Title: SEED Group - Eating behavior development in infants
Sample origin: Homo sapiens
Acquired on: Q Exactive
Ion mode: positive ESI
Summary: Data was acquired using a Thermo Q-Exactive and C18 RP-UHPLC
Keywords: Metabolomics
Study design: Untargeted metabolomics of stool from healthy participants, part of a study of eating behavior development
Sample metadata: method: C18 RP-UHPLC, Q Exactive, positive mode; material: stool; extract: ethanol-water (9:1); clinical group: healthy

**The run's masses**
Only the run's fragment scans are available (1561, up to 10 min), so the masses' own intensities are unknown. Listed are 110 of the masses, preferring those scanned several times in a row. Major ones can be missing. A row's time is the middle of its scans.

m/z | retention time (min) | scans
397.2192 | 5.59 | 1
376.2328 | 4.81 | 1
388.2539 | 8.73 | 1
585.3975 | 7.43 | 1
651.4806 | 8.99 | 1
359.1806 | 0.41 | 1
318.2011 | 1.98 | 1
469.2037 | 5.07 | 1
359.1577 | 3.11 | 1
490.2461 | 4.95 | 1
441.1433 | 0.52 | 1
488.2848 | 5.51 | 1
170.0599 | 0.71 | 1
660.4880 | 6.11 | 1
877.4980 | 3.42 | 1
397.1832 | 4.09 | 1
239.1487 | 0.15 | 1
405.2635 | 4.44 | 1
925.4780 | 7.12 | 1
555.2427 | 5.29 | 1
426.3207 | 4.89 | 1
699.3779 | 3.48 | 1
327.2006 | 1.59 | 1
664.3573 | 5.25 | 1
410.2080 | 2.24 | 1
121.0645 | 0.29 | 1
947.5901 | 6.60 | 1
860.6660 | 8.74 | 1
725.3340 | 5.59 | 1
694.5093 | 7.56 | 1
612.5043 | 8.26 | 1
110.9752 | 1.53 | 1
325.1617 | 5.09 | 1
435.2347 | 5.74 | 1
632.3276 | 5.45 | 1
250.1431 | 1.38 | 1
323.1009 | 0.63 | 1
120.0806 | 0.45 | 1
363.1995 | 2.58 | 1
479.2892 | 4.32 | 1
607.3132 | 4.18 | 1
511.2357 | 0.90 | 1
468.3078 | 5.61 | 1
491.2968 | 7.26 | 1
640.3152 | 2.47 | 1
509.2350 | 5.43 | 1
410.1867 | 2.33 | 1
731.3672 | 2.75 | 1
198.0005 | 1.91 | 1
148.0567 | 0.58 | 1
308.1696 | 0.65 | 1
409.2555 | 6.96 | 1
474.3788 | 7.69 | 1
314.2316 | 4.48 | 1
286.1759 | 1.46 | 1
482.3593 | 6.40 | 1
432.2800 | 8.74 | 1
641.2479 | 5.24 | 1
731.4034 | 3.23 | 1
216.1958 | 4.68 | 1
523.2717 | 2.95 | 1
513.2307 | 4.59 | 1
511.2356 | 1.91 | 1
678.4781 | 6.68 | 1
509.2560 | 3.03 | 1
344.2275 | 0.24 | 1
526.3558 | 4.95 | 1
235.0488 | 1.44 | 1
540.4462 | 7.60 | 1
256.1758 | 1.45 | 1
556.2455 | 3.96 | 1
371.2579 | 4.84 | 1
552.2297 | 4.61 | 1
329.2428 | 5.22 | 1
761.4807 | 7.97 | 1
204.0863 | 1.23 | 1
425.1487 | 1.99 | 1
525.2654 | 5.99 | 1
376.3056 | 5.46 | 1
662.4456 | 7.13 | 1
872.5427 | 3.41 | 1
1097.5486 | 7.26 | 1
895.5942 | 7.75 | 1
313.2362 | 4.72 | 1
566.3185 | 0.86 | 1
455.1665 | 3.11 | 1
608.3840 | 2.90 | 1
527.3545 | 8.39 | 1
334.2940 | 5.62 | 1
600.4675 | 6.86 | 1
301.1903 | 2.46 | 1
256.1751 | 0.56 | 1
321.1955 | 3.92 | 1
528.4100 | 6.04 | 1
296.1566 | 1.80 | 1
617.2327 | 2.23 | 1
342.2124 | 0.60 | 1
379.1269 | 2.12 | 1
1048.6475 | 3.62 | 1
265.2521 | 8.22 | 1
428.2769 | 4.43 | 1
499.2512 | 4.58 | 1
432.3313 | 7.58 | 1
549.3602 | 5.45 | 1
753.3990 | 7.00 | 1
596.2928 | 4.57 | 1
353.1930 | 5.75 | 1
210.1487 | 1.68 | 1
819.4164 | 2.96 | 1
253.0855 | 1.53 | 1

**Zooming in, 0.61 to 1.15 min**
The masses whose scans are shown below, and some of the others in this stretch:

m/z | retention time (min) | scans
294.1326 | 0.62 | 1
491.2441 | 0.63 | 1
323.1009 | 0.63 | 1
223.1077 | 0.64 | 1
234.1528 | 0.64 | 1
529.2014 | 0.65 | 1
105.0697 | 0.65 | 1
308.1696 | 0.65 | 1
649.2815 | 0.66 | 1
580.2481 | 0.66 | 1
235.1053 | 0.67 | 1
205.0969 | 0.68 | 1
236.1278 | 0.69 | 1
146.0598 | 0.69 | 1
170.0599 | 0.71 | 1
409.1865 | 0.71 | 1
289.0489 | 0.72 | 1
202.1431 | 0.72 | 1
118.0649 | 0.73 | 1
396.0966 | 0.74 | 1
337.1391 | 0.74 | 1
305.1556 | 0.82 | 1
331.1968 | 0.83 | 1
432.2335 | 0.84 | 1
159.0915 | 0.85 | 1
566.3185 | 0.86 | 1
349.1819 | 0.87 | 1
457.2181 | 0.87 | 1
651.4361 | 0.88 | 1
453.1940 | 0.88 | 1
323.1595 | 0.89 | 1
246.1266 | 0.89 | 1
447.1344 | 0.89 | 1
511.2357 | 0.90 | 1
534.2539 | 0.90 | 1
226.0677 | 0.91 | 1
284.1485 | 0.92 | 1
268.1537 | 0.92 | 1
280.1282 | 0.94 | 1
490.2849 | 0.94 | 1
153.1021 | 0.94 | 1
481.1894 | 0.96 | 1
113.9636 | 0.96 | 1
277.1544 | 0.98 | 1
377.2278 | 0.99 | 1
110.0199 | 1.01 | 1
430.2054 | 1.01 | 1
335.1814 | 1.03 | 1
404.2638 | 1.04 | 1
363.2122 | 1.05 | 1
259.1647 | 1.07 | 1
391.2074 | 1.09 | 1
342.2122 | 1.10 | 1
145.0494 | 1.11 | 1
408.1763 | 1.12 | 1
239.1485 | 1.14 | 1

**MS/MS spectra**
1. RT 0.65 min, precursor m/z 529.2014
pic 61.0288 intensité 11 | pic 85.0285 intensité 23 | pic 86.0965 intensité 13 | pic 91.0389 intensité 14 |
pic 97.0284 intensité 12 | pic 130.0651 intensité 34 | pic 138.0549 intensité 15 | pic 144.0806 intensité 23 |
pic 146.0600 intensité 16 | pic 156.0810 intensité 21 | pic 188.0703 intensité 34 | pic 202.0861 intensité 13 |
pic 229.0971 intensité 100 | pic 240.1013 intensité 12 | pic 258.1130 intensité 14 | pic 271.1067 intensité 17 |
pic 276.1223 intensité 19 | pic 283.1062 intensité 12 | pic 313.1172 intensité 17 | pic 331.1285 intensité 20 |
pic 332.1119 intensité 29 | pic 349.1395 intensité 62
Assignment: Ion C23H33N2O12+, likely [M+H]+ of C23H32N2O12; structure open. Estimated probability 0.97.
Peaks: 349.1395 = C17H21N2O6+; 332.1119 = C17H18NO6+; 331.1285 = C17H19N2O5+; 283.1062 = C16H15N2O3+; 276.1223 = C15H18NO4+; 271.1067 = C15H15N2O3+; 258.1130 = C15H16NO3+; 240.1013 = C15H14NO2+; 229.0971 = C13H13N2O2+; 202.0861 = C12H12NO2+; 188.0703 = C11H10NO2+; 156.0810 = C11H10N+; 146.0600 = C9H8NO+; 144.0806 = C10H10N+; 138.0549 = C7H8NO2+; 130.0651 = C9H8N+; 97.0284 = C5H5O2+; 91.0389 = C3H7O3+; 86.0965 = C5H12N+; 85.0285 = C4H5O2+; 61.0288 = C2H5O2+

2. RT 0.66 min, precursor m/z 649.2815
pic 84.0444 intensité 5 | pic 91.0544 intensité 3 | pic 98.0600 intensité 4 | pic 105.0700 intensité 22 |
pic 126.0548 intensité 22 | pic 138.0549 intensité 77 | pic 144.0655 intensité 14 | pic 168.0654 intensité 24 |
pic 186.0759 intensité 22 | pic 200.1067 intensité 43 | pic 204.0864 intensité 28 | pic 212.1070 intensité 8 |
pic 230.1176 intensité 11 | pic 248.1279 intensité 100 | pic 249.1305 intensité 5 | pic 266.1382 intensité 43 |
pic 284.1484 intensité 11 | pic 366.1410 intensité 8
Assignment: Fragments with one fitting formula: 168.0654 C8H10NO3+, 144.0655 C6H10NO3+, 138.0549 C7H8NO2+, 126.0548 C6H8NO2+, 105.0700 C8H9+. Ranked ion formulas (unconfirmed): C28H45N2O15+, score 0.29. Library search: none.

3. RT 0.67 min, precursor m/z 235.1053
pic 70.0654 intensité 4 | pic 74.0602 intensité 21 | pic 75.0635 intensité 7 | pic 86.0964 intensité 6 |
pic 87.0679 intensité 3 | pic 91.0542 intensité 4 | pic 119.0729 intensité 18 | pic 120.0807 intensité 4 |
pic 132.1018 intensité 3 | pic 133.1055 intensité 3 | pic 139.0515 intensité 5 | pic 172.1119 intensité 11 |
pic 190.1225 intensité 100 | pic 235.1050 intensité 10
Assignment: The ion is C10H16N2NaO3+. This ion alone may not settle the call. Some main peaks are unassigned, so the spectrum may be mixed.

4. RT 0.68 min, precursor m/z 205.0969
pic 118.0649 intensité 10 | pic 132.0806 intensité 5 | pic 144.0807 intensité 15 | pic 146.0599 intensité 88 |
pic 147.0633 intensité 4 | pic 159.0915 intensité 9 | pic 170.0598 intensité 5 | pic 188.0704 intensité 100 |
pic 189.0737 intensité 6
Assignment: [M+H]+, C11H12N2O2, NC(Cc1c[nH]c2ccccc12)C(=O)O, Tryptophan [level 2] Alternative with the same formula: O=C(O)CNCc1c[nH]c2ccccc12. Compound class: Organoheterocyclic compounds > Indoles and derivatives.
Peaks: 188.0704 = C11H10NO2+ (loss of NH3); 170.0598 = C11H8NO+ (loss of H2O + NH3); 159.0915 = C10H11N2+ (loss of CH2O2); 146.0599 = C9H8NO+ (loss of C2H5NO); 144.0807 = C10H10N+ (loss of CH3NO2); 132.0806 = C9H10N+ (loss of C2H3NO2); 118.0649 = C8H8N+ (loss of C3H5NO2)

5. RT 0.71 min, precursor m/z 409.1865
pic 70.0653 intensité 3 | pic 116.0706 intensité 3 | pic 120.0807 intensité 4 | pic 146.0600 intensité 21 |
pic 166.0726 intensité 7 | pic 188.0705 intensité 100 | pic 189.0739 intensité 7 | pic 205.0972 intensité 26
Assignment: Appears at about the same time as scan 4, and the two masses fit one molecule, C11H12N2O2, as [M+H]+ there and [2M+H]+ here. Tryptophan, C11H12N2O2, [2M+H]+, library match (level 2). SMILES C(N)(Cc1c[nH]c2ccccc12)C(=O)O. Class: Indoles and derivatives.
Peaks: 205.0972 = C11H13N2O2+; 188.0705 = C11H10NO2+ (*C(Cc1c[nH]c2ccccc12)C(=O)O); 146.0600 = C9H8NO+

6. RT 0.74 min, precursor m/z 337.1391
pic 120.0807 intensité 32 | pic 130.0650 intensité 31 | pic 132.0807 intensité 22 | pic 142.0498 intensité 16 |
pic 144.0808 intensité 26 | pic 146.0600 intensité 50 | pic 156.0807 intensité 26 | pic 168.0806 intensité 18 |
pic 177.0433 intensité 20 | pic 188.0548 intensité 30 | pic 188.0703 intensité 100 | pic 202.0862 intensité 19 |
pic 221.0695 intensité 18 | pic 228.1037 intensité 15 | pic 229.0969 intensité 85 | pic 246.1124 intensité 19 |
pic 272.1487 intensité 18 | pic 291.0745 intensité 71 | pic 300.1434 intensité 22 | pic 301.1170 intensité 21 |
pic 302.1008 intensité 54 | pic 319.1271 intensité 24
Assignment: Ion C16H21N2O6+, likely [M+H]+ of C16H20N2O6; structure open. Estimated probability 0.95.
Peaks: 302.1008 = C16H16NO5+ (loss of H2O + NH3); 301.1170 = C16H17N2O4+ (loss of 2 H2O); 291.0745 = C14H13NO6+•; 246.1124 = C14H16NO3+ (loss of C2H5NO3); 229.0969 = C13H13N2O2+; 202.0862 = C12H12NO2+; 188.0703 = C11H10NO2+; 188.0548 = C7H10NO5+; 168.0806 = C12H10N+; 156.0807 = C11H10N+; 146.0600 = C9H8NO+; 144.0808 = C10H10N+; 142.0498 = C6H8NO3+; 132.0807 = C9H10N+; 130.0650 = C9H8N+; 120.0807 = C8H10N+

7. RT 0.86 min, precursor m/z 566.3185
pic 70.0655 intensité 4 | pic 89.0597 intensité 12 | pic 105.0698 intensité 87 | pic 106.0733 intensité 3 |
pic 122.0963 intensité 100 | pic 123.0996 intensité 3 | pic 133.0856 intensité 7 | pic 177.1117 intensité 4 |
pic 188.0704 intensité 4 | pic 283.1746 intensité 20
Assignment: Fragments with one fitting formula: 122.0963 C8H12N+, 105.0698 C8H9+, 89.0597 C4H9O2+. Ranked ion formulas (unconfirmed): C26H48NO12+, score 0.22. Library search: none.

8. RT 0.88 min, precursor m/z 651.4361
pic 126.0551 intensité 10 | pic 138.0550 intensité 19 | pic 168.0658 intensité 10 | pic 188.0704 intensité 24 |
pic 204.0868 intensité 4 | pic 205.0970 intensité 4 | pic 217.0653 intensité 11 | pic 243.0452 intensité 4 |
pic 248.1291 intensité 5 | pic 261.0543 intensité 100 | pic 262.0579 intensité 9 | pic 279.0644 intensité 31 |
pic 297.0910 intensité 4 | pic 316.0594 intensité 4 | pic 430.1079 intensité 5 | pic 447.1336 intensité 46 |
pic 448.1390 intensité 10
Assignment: Fragments with one fitting formula: 168.0658 C8H10NO3+, 138.0550 C7H8NO2+, 126.0551 C6H8NO2+. No confident formula. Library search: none.

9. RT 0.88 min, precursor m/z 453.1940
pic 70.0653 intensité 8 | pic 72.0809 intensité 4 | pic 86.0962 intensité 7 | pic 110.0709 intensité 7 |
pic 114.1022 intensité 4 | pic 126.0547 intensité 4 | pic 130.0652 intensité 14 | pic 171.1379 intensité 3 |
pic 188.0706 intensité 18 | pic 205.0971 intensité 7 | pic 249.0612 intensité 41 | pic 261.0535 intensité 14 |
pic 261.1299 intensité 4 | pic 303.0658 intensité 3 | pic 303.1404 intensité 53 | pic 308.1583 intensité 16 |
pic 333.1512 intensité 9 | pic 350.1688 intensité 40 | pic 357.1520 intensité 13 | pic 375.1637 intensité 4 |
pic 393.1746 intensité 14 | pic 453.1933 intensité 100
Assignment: Ion C18H30N4NaO8+, likely [M+Na]+ of C18H30N4O8; structure open. A better scan would help confirm this. Estimated probability 0.73.
Peaks: 453.1933 = precursor; 393.1746 = C16H26N4NaO6+ (loss of C2H4O2); 375.1637 = C16H24N4NaO5+ (loss of C2H6O3); 350.1688 = C15H25N3NaO5+; 333.1512 = C13H26NaO8+; 308.1583 = C13H23N3NaO4+; 303.1404 = C12H24NaO7+; 261.1299 = C10H22NaO6+; 205.0971 = C11H13N2O2+; 188.0706 = C11H10NO2+; 171.1379 = C10H19O2+; 130.0652 = C9H8N+; 126.0547 = C6H8NO2+; 114.1022 = C5H12N3+; 110.0709 = C5H8N3+; 86.0962 = C5H12N+; 72.0809 = C4H10N+; 70.0653 = C4H8N+

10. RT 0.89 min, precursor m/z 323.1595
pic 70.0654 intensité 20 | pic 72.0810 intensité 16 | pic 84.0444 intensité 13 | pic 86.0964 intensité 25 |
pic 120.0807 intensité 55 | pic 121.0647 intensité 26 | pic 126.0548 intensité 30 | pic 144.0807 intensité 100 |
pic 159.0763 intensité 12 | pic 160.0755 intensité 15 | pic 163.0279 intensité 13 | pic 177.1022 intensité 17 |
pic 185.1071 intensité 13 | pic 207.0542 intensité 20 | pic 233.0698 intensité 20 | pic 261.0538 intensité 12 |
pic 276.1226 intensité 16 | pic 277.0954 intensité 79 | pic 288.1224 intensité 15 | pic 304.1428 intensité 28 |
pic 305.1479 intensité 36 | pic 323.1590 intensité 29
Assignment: Ion C16H23N2O5+, likely [M+H]+ of C16H22N2O5; structure open. Estimated probability 0.94.
Peaks: 323.1590 = precursor; 304.1428 = C16H20N2O4+•; 288.1224 = C16H18NO4+ (loss of H2O + NH3); 277.0954 = C14H15NO5+•; 276.1226 = C15H18NO4+ (loss of CH5NO); 207.0542 = C13H7N2O+; 185.1071 = C12H13N2+; 177.1022 = C10H13N2O+; 160.0755 = C10H10NO+; 159.0763 = C6H11N2O3+; 144.0807 = C10H10N+; 126.0548 = C6H8NO2+; 121.0647 = C8H9O+; 120.0807 = C8H10N+; 86.0964 = C5H12N+; 84.0444 = C4H6NO+; 72.0810 = C4H10N+; 70.0654 = C4H8N+

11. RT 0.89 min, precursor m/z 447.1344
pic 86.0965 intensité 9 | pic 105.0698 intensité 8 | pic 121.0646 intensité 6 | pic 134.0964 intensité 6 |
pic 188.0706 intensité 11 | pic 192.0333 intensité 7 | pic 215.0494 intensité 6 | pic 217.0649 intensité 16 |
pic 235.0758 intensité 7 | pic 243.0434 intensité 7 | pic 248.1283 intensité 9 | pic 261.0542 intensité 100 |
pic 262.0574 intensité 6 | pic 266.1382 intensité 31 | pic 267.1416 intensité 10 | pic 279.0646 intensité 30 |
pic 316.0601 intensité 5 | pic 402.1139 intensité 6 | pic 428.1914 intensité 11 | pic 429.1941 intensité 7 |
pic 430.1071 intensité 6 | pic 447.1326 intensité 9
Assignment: Fragments with one fitting formula: 134.0964 C9H12N+, 121.0646 C8H9O+, 105.0698 C8H9+, 86.0965 C5H12N+. Ranked ion formulas (unconfirmed): C20H23N4O6S+, score 0.13. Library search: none.

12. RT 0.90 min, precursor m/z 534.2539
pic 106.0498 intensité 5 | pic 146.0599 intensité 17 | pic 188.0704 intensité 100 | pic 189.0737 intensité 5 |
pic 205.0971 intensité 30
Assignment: The ion is C25H36N5O8+. Estimated probability 0.90.
Peaks: 205.0971 = C11H13N2O2+; 188.0704 = C11H10NO2+; 146.0599 = C9H8NO+; 106.0498 = C3H8NO3+

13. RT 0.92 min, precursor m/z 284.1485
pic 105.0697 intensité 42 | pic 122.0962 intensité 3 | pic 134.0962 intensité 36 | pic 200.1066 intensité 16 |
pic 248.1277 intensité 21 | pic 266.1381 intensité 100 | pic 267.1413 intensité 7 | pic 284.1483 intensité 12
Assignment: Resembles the [M+H]+ spectrum of a known compound (OCC(O)C(O)C(O)C(CO)NCCc1ccccc1, m/z 286.1649); the precursor differs by -H2. (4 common, 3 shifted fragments) Formula C14H21NO5, [M+H]+. Reads as two fewer hydrogens (one more ring or double bond). The formula is firmer than the structure.
Peaks: 284.1483 = precursor; 266.1381 = C14H20NO4+ (loss of H2O); 248.1277 = C14H18NO3+ (loss of 2 H2O); 134.0962 = C9H12N+; 122.0962 = C8H12N+; 105.0697 = C8H9+

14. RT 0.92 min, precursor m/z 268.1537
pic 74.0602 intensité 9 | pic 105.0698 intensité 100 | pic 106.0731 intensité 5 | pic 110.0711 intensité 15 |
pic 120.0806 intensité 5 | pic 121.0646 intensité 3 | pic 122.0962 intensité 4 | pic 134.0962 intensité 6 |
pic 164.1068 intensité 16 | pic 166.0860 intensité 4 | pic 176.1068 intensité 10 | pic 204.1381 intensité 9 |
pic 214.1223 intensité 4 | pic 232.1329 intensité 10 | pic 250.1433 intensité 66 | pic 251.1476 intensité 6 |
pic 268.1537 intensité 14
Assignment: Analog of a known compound (OCC(O)C(O)C(O)C(CO)NCCc1ccccc1); mass difference -18.0106, -H2O. 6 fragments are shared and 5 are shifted. That gives C14H22NO4+. Probably water lost: an anhydro form, or an in-source dehydration ion of the same compound; the site is not known. The formula is firmer than the structure.
Peaks: 268.1537 = precursor; 250.1433 = C14H20NO3+ (loss of H2O); 232.1329 = C14H18NO2+ (loss of 2 H2O); 214.1223 = C14H16NO+ (loss of 3 H2O); 176.1068 = C11H14NO+ (loss of C3H8O3); 164.1068 = C10H14NO+; 134.0962 = C9H12N+; 122.0962 = C8H12N+; 105.0698 = C8H9+

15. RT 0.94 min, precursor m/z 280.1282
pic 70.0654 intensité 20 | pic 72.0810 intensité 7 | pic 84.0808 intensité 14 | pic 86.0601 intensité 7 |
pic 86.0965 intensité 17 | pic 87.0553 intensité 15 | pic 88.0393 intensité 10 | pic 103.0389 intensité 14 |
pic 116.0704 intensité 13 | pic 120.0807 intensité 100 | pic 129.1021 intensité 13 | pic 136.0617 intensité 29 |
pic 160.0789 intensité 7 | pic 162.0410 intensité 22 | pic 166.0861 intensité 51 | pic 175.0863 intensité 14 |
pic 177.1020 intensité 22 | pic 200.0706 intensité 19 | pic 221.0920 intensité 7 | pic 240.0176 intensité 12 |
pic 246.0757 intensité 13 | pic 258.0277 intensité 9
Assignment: Ion C13H18N3O4+, likely [M+H]+ of C13H17N3O4; structure open. Estimated probability 0.95. Likely class: Carboxylic acids and derivatives.
Ranked candidates for C13H17N3O4 [M+H]+: Gly-Gly-Phe, NCC(=O)NCC(=O)NC(Cc1ccccc1)C(=O)O, p=24%; something else, p=76%
Peaks: 221.0920 = C11H13N2O3+ (loss of C2H5NO); 200.0706 = C12H10NO2+; 177.1020 = C10H13N2O+; 175.0863 = C10H11N2O+; 166.0861 = C9H12NO2+; 129.1021 = C6H13N2O+; 120.0807 = C8H10N+; 116.0704 = C5H10NO2+; 103.0389 = C4H7O3+; 88.0393 = C3H6NO2+; 87.0553 = C3H7N2O+; 86.0965 = C5H12N+; 86.0601 = C4H8NO+; 84.0808 = C5H10N+; 72.0810 = C4H10N+; 70.0654 = C4H8N+

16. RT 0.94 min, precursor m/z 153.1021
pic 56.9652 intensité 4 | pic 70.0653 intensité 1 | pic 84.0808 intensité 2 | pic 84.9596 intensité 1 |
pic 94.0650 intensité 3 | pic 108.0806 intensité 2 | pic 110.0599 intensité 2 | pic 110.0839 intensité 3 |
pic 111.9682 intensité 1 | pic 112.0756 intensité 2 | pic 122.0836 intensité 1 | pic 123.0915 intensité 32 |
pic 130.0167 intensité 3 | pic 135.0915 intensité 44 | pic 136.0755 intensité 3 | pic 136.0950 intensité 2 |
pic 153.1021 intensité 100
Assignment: Ion C8H13N2O+, likely [M+H]+ of C8H12N2O; structure open. Estimated probability 0.92.
Peaks: 153.1021 = precursor; 136.0755 = C8H10NO+ (loss of NH3); 135.0915 = C8H11N2+ (loss of H2O); 123.0915 = C7H11N2+ (loss of CH2O); 110.0599 = C6H8NO+ (loss of C2H5N); 108.0806 = C7H10N+ (loss of CH3NO); 94.0650 = C6H8N+ (loss of C2H5NO); 84.0808 = C5H10N+ (loss of C3H3NO)

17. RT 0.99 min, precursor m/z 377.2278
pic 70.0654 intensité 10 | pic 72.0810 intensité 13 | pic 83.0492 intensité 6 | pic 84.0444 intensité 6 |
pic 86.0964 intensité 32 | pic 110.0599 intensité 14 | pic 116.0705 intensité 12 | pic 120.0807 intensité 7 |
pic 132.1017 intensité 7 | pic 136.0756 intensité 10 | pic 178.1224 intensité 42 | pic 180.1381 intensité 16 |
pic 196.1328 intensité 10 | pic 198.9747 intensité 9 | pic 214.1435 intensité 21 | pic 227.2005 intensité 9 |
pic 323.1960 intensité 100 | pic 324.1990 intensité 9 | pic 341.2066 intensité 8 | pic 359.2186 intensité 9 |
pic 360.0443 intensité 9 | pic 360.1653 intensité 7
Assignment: Ion C17H33N2O7+, likely [M+H]+ of C17H32N2O7; structure open. Estimated probability 0.87.
Peaks: 359.2186 = C17H31N2O6+ (loss of H2O); 341.2066 = C17H29N2O5+ (loss of 2 H2O); 323.1960 = C17H27N2O4+ (loss of 3 H2O); 227.2005 = C14H27O2+; 214.1435 = C11H20NO3+; 196.1328 = C11H18NO2+; 180.1381 = C11H18NO+; 178.1224 = C11H16NO+; 136.0756 = C8H10NO+; 132.1017 = C6H14NO2+; 120.0807 = C8H10N+; 116.0705 = C5H10NO2+; 110.0599 = C6H8NO+; 86.0964 = C5H12N+; 84.0444 = C4H6NO+; 83.0492 = C5H7O+; 72.0810 = C4H10N+; 70.0654 = C4H8N+

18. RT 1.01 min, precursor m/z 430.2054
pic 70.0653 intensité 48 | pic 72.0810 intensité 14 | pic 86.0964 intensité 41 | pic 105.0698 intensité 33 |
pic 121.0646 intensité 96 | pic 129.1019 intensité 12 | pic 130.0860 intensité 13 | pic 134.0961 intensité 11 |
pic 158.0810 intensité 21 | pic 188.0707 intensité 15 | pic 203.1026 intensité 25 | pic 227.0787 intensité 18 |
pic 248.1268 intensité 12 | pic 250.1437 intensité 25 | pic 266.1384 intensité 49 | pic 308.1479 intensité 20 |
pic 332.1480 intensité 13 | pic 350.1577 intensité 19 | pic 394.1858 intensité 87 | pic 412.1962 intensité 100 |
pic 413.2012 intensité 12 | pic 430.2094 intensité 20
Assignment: Losses from the precursor: H2O to 412.1962, 2 H2O to 394.1858, C6H12O6 to 250.1437. Ranked ion formulas (unconfirmed): C20H32NO9+, score 0.88. Under C20H32NO9+: fragment formulas: 412.1962 C20H30NO8+, 394.1858 C20H28NO7+, 332.1480 C18H22NO5+, 308.1479 C16H22NO5+, 266.1384 C14H20NO4+, 250.1437 C14H20NO3+, 248.1268 C14H18NO3+, 188.0707 C11H10NO2+, 158.0810 C7H12NO3+, 134.0961 C9H12N+, 130.0860 C6H12NO2+, 121.0646 C8H9O+, 105.0698 C8H9+, 86.0964 C5H12N+, 72.0810 C4H10N+, 70.0653 C4H8N+. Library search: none.

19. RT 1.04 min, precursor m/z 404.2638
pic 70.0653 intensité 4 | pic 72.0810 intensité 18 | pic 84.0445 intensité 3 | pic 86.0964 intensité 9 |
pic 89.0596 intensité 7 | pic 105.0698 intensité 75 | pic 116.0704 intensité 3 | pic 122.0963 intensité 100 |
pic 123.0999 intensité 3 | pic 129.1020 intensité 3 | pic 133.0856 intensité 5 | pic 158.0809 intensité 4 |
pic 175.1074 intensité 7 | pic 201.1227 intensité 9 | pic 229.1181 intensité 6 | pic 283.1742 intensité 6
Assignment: Ion formula probably C19H35N5NaO3+. This ion alone may not settle the call. Estimated probability 0.51.
Peaks: 283.1742 = C11H24N4NaO3+; 201.1227 = C9H17N2O3+; 175.1074 = C7H15N2O3+; 122.0963 = C8H12N+; 105.0698 = C8H9+; 86.0964 = C5H12N+; 72.0810 = C4H10N+

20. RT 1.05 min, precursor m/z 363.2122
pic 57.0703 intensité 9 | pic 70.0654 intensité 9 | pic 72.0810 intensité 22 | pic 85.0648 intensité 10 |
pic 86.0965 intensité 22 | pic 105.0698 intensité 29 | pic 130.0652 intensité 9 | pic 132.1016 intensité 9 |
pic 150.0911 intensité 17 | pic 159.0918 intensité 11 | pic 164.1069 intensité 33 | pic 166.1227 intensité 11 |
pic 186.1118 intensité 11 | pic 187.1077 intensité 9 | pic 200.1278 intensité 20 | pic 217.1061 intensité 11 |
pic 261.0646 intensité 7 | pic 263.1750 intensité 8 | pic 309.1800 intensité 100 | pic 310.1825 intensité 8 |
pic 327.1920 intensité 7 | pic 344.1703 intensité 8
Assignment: Ion C16H31N2O7+, likely [M+H]+ of C16H30N2O7; structure open. Estimated probability 0.74.
Peaks: 327.1920 = C16H27N2O5+ (loss of 2 H2O); 309.1800 = C16H25N2O4+ (loss of 3 H2O); 263.1750 = C15H23N2O2+; 217.1061 = C10H17O5+; 200.1278 = C10H18NO3+; 187.1077 = C8H15N2O3+; 186.1118 = C9H16NO3+; 166.1227 = C10H16NO+; 164.1069 = C10H14NO+; 159.0918 = C10H11N2+; 150.0911 = C9H12NO+; 132.1016 = C6H14NO2+; 130.0652 = C9H8N+; 105.0698 = C8H9+; 86.0965 = C5H12N+; 85.0648 = C5H9O+; 72.0810 = C4H10N+; 70.0654 = C4H8N+; 57.0703 = C4H9+

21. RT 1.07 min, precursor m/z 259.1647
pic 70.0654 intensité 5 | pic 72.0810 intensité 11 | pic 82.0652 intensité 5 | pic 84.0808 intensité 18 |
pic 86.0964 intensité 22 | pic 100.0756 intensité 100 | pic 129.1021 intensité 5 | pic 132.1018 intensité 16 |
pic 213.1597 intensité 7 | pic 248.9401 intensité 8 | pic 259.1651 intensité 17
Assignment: Level 3: related to the [M+H]+ ion of Thr-Ile, CCC(C)C(NC(=O)C(N)C(C)O)C(=O)O, with +C2H2 (+26.0157 Da). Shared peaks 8, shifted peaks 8. Likely C12H22N2O4, observed as [M+H]+. Probably C2H2 more (two carbons and a double bond); the site is not known. The link is tentative.
Peaks: 259.1651 = precursor; 213.1597 = C11H21N2O2+ (loss of CH2O2); 132.1018 = C6H14NO2+; 129.1021 = C6H13N2O+; 100.0756 = C5H10NO+; 86.0964 = C5H12N+; 84.0808 = C5H10N+; 82.0652 = C5H8N+; 72.0810 = C4H10N+; 70.0654 = C4H8N+

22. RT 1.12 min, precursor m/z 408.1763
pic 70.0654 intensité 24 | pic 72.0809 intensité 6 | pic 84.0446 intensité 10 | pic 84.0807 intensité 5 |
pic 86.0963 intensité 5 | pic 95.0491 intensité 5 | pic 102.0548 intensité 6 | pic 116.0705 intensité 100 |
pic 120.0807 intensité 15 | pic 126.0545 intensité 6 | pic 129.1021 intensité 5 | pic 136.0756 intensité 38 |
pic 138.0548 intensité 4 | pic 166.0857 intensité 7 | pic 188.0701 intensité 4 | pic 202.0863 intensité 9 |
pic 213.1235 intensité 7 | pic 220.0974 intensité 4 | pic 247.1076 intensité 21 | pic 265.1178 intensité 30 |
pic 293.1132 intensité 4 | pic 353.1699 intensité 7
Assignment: [M+H]+ of C19H25N3O7; a weak lead is Glu-Tyr-Pro, NC(CCC(=O)O)C(=O)NC(Cc1ccc(O)cc1)C(=O)N1CCCC1C(=O)O or something close to it. Estimated probability 0.57. Likely class: Carboxylic acids and derivatives.
Peaks: 353.1699 = C17H25N2O6+ (loss of C2HNO); 265.1178 = C13H17N2O4+; 247.1076 = C13H15N2O3+; 213.1235 = C10H17N2O3+; 202.0863 = C12H12NO2+; 166.0857 = C9H12NO2+; 138.0548 = C7H8NO2+; 136.0756 = C8H10NO+; 129.1021 = C6H13N2O+; 126.0545 = C6H8NO2+; 120.0807 = C8H10N+; 116.0705 = C5H10NO2+; 102.0548 = C4H8NO2+; 95.0491 = C6H7O+; 86.0963 = C5H12N+; 84.0807 = C5H10N+; 84.0446 = C4H6NO+; 72.0809 = C4H10N+; 70.0654 = C4H8N+

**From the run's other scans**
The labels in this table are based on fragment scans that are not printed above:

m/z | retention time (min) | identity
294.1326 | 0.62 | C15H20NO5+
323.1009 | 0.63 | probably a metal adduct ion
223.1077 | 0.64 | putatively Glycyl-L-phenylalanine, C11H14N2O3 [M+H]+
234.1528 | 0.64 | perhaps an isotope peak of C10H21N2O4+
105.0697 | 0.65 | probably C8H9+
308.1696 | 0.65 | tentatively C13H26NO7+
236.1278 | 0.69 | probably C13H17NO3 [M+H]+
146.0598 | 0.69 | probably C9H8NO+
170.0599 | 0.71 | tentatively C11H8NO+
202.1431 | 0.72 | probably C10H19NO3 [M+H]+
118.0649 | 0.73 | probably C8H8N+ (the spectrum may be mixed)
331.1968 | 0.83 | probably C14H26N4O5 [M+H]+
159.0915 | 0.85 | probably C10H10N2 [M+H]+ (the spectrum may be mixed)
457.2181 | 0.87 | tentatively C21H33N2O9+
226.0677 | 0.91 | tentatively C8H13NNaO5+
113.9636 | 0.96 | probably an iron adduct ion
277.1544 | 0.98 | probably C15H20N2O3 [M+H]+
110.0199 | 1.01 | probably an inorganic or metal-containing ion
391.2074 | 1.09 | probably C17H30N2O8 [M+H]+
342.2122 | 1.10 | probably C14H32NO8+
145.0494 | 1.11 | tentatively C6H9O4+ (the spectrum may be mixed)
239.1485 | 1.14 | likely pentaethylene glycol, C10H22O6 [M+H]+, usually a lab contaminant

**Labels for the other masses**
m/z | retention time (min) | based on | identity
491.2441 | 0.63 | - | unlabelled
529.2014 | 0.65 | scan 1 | probably C23H32N2O12 [M+H]+
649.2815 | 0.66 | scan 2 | unlabelled
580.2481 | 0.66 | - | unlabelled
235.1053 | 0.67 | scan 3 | probably C10H16N2NaO3+ (the spectrum may be mixed)
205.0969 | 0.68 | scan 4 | putatively Tryptophan or an isomer, C11H12N2O2 [M+H]+
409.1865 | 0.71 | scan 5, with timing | probably [2M+H]+ of the molecule that gives 205.0969 (putatively Tryptophan or an isomer)
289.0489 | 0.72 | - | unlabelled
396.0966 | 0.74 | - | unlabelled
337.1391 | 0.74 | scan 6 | probably C16H20N2O6 [M+H]+
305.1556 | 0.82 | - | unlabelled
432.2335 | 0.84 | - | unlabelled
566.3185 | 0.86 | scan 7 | unlabelled
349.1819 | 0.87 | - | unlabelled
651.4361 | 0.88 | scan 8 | unlabelled
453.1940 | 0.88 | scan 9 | probably C18H30N4O8 [M+Na]+
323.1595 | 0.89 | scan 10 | probably C16H22N2O5 [M+H]+
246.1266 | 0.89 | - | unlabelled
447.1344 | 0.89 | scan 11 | unlabelled
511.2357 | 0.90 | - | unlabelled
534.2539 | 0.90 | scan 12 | C25H36N5O8+
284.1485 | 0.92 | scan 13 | probably C14H21NO5 [M+H]+
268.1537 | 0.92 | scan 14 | C14H22NO4+
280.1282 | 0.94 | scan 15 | probably C13H17N3O4 [M+H]+
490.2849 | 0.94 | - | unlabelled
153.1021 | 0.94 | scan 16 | probably C8H12N2O [M+H]+
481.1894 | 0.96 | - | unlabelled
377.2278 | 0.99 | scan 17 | probably C17H32N2O7 [M+H]+
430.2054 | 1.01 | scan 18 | unlabelled
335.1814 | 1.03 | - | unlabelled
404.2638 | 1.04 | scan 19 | tentatively C19H35N5NaO3+
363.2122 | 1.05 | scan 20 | probably C16H30N2O7 [M+H]+
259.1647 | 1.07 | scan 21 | probably C12H22N2O4 [M+H]+
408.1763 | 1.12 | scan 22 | tentatively Glu-Tyr-Pro or an isomer, C19H25N3O7 [M+H]+

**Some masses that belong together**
- At 0.68 min, 2 masses probably come from one molecule, putatively Tryptophan or an isomer (C11H12N2O2): 205.0969 [M+H]+ and 409.1865 [2M+H]+.